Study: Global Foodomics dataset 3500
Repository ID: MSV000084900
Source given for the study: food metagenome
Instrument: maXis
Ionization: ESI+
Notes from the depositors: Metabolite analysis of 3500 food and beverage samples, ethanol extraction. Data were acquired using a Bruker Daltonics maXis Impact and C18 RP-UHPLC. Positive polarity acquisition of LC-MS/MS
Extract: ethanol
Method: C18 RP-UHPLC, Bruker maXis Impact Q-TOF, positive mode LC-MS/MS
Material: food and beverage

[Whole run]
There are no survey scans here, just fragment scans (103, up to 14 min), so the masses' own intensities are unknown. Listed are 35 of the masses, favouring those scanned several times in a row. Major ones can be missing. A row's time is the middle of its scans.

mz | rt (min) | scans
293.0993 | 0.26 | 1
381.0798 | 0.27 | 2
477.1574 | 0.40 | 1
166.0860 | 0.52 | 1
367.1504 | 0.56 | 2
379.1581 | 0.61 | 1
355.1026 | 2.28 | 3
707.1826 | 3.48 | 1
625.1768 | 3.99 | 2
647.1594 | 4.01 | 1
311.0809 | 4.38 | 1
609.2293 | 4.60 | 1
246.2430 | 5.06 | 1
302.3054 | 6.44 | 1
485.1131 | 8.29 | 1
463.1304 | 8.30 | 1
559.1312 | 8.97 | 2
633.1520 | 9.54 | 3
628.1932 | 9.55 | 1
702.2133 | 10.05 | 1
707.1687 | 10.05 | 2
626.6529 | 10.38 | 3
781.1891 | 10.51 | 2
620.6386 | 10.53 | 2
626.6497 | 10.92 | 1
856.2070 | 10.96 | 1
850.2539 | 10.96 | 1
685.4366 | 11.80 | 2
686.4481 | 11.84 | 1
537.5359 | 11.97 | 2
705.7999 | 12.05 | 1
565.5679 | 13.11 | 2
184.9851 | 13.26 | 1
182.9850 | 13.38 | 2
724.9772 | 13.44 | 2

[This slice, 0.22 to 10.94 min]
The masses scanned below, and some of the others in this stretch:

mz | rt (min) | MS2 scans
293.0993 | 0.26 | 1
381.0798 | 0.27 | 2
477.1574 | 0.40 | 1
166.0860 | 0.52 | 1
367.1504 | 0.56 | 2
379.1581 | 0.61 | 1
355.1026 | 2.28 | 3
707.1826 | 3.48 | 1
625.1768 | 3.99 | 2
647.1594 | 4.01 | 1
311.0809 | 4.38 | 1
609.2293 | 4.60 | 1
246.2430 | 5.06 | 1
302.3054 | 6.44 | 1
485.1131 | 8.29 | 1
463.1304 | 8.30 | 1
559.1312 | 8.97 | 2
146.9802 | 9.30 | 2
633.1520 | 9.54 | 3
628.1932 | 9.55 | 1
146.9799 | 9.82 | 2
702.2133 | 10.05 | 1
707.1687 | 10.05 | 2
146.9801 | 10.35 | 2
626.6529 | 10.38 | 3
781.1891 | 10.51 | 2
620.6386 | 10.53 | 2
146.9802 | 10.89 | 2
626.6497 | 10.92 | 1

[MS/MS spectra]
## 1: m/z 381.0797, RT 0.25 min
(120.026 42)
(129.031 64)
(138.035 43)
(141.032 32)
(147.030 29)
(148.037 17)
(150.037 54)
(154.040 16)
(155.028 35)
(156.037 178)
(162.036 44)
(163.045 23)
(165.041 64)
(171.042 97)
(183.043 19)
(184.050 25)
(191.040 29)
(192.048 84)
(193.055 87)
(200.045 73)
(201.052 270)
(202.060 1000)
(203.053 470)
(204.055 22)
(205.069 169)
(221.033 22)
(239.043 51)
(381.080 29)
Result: Best ion formula, uncertain: C15H18NaO10+. A better scan would help confirm this. Confidence 0.83.
Assigned peaks:
- 129.031: C7H6NaO+
- 171.042: C9H8NaO2+
- 201.052: C10H10NaO3+
- 202.060: C10H11NaO3+•
- 203.053: C6H12NaO6+
- 381.080: C15H18NaO10+ (precursor)

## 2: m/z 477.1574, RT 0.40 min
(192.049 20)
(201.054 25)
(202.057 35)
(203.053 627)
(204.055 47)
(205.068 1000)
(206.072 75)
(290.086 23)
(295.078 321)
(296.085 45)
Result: Best ion formula, uncertain: C18H30NaO13+. This ion alone may not settle the call. Confidence 0.56.
Assigned peaks:
- 203.053: C6H12NaO6+
- 205.068: C6H14NaO6+
- 295.078: C12H16NaO7+

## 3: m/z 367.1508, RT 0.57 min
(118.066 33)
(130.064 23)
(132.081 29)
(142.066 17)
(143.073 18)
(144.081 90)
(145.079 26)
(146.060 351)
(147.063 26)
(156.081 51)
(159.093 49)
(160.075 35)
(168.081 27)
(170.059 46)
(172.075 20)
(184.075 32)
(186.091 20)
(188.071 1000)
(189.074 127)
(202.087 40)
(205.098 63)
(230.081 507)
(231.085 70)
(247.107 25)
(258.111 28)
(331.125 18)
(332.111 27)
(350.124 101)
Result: C17H23N2O7+; most likely C17H22N2O7 as [M+H]+. No structure assigned. Confidence 0.99.
Possible structures for C17H22N2O7 [M+H]+ (probability):
- Tryptophan 2-C-mannoside, NC(Cc1c(C2OC(CO)C(O)C(O)C2O)[nH]c2ccccc12)C(=O)O (29%)
- 1-beta-D-Glucopyranosyl-L-tryptophan, NC(Cc1cn(C2OC(CO)C(O)C(O)C2O)c2ccccc12)C(=O)O (9%)
- NC(Cc1c[nH]c2ccccc12)C(=O)OC1C(O)OC(CO)C(O)C1O (4%)
- something else (58%)
Assigned peaks:
- 144.081: C10H10N+
- 146.060: C9H8NO+
- 156.081: C11H10N+
- 170.059: C11H8NO+
- 188.071: C11H10NO2+
- 205.098: C11H13N2O2+
- 230.081: C13H12NO3+
- 350.124: C17H20NO7+ (loss of NH3)

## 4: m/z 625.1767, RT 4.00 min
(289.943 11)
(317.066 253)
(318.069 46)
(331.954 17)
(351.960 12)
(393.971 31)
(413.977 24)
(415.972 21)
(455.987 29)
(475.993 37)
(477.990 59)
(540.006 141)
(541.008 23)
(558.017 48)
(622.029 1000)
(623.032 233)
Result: Composition C28H33O16+; not identified further. Much of the strong signal is not assigned to this ion.

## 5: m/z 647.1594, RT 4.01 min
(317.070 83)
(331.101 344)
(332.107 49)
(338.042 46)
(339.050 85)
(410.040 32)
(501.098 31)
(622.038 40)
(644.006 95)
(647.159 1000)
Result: C28H32NaO16+; most likely C28H32O16 as [M+Na]+. No structure assigned. Confidence 0.96. Likely class: Flavonoids.
Possible structures for C28H32O16 [M+Na]+ (probability):
- Isorhamnetin 3-O-neohesperidoside, COc1cc(-c2oc3cc(O)cc(O)c3c(=O)c2OC2OC(CO)C(O)C(O)C2OC2OC(C)C(O)C(O)C2O)ccc1O (6%)
- 7-O-Methylrutin, COc1cc(O)c2c(=O)c(OC3OC(COC4OC(C)C(O)C(O)C4O)C(O)C(O)C3O)c(-c3ccc(O)c(O)c3)oc2c1 (4%)
- something else (90%)
Assigned peaks:
- 317.070: C9H17O12+
- 338.042: C18H10O7+•
- 339.050: C18H11O7+
- 501.098: C22H22NaO12+
- 647.159: C28H32NaO16+ (precursor)

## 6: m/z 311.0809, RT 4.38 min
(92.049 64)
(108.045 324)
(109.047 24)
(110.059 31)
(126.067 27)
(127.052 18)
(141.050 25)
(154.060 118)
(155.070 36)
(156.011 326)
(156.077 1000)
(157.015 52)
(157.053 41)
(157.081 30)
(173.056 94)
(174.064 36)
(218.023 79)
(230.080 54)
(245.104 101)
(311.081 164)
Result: Likely Sulfadimethoxine, COc1cc(NS(=O)(=O)c2ccc(N)cc2)nc(OC)n1 (C12H14N4O4S, [M+H]+). Confidence 0.79. Likely class: Benzene and substituted derivatives.
Possible structures for C12H14N4O4S [M+H]+ (probability):
- Sulfadimethoxine, COc1cc(NS(=O)(=O)c2ccc(N)cc2)nc(OC)n1 (79%)
- sulphamoprine, COc1cc(OC)nc(NS(=O)(=O)c2ccc(N)cc2)n1 (9%)
- Sulfadoxine, COc1ncnc(NS(=O)(=O)c2ccc(N)cc2)c1OC (5%)
- something else (7%)
Assigned peaks:
- 92.049: C6H6N+
- 108.045: C6H6NO+
- 154.060: C6H8N3O2+
- 156.011: C6H6NO2S+
- 156.077: C6H10N3O2+
- 157.053: C5H9N4S+
- 173.056: C6H9N2O4+
- 218.023: C6H8N3O4S+ (loss of C6H7N)
- 245.104: C12H13N4O2+ (loss of H2O2S)
- 311.081: C12H15N4O4S+ (precursor)

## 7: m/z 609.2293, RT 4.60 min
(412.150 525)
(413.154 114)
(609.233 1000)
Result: C31H38NaO11+; most likely C31H38O11 as [M+Na]+. No structure assigned. A better scan would help confirm this. Confidence 0.88.
Possible structures for C31H38O11 [M+Na]+ (probability):
- COc1cc(C(O)C(CO)Oc2c(OC)cc(C3Oc4c(OC)cc(CCCO)cc4C3CO)cc2OC)ccc1O (9%)
- COc1cc(CC2COC(c3cc(OC)c(OC(CO)C(O)c4ccc(O)c(OC)c4)c(OC)c3)C2CO)ccc1O (5%)
- COc1ccc(C(O)C(CO)Oc2c(OC)cc(C3Oc4c(OC)cc(CCCO)cc4C3CO)cc2OC)cc1O (3%)
- something else (83%)

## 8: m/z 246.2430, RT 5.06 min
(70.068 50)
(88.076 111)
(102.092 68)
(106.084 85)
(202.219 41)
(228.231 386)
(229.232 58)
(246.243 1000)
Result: Composition C14H32NO2+; not identified further. A better scan would help confirm this. Confidence 0.98.
Possible structures (probability):
- 2-[decyl(2-hydroxyethyl)amino]ethanol, CCCCCCCCCCN(CCO)CCO as [M+H]+ (9%)
- Myristic acid, CCCCCCCCCCCCCC(=O)O as [M+NH4]+ (6%)
- something else (85%)
Assigned peaks:
- 88.076: C4H10NO+
- 228.231: C14H30NO+ (loss of H2O)
- 246.243: C14H32NO2+ (precursor)

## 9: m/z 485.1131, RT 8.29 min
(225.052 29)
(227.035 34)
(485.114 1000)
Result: Composition C23H21F3N2NaO3S+; not identified further. This ion alone may not settle the call. Confidence 0.90.
Assigned peaks:
- 227.035: C8H10F3O2S+
- 485.114: C23H21F3N2NaO3S+ (precursor)

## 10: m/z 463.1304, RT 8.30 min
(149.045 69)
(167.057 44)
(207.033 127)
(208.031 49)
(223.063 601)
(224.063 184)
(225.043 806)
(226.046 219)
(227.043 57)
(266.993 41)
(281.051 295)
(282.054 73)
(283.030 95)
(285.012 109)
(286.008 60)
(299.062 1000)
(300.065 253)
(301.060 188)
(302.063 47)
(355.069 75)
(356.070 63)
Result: No formula scored well. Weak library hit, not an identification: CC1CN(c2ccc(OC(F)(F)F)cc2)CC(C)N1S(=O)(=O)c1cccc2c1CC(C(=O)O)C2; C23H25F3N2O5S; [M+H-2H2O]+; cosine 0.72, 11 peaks.

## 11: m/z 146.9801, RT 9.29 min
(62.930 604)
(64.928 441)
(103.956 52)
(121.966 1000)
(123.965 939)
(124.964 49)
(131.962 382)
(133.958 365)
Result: Likely inorganic or metal-containing ion. Confidence 0.80.

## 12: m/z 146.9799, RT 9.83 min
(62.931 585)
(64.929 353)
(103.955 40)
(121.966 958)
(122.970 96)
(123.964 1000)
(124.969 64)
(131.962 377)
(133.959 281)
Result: Likely inorganic or metal-containing ion. Confidence 0.80.

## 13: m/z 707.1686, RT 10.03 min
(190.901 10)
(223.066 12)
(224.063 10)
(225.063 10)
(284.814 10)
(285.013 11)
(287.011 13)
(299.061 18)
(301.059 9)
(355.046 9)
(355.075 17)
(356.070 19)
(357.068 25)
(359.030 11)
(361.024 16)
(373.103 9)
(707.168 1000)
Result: Likely siloxane background ion. A better scan would help confirm this. Confidence 0.93.

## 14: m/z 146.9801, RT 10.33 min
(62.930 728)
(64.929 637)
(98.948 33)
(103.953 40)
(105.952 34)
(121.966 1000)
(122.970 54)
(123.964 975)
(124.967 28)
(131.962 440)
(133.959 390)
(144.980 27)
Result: Likely inorganic or metal-containing ion. Confidence 0.80.

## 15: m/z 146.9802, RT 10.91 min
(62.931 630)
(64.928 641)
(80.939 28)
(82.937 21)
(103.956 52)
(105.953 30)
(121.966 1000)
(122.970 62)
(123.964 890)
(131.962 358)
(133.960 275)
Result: Likely inorganic or metal-containing ion. Confidence 0.80.

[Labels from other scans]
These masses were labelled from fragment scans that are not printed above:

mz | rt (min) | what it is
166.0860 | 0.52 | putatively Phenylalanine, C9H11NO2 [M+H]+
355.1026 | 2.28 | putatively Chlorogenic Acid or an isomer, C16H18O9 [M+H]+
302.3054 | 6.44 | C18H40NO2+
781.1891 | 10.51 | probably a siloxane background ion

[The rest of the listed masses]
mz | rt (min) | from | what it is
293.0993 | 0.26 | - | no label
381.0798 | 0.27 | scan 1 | tentatively C15H18NaO10+
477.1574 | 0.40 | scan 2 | tentatively C18H30NaO13+
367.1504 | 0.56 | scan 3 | probably C17H22N2O7 [M+H]+
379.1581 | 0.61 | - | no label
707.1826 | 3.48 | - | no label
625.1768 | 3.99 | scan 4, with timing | probably [M+H]+ of the molecule that gives 647.1594 (C28H32O16)
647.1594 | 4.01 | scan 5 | probably C28H32O16 [M+Na]+
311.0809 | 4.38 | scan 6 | likely Sulfadimethoxine, C12H14N4O4S [M+H]+, often an added standard
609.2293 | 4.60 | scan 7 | probably C31H38O11 [M+Na]+
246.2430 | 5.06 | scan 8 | probably C14H32NO2+
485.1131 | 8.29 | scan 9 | probably C23H21F3N2NaO3S+
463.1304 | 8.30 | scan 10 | no label
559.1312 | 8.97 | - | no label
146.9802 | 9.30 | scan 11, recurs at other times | probably an inorganic or metal-containing ion (perhaps background, or a peak's tail)
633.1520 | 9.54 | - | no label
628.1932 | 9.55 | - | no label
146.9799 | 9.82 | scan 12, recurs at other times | probably an inorganic or metal-containing ion (perhaps background, or a peak's tail)
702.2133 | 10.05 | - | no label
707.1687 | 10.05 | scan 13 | probably a siloxane background ion
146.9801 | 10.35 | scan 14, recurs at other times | probably an inorganic or metal-containing ion (perhaps background, or a peak's tail)
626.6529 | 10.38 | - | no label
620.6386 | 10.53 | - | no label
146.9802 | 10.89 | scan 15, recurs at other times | probably an inorganic or metal-containing ion (perhaps background, or a peak's tail)
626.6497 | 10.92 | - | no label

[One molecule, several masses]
- At 4.01 min, 2 masses probably come from one molecule, C28H32O16: 647.1594 [M+Na]+ and 625.1768 [M+H]+.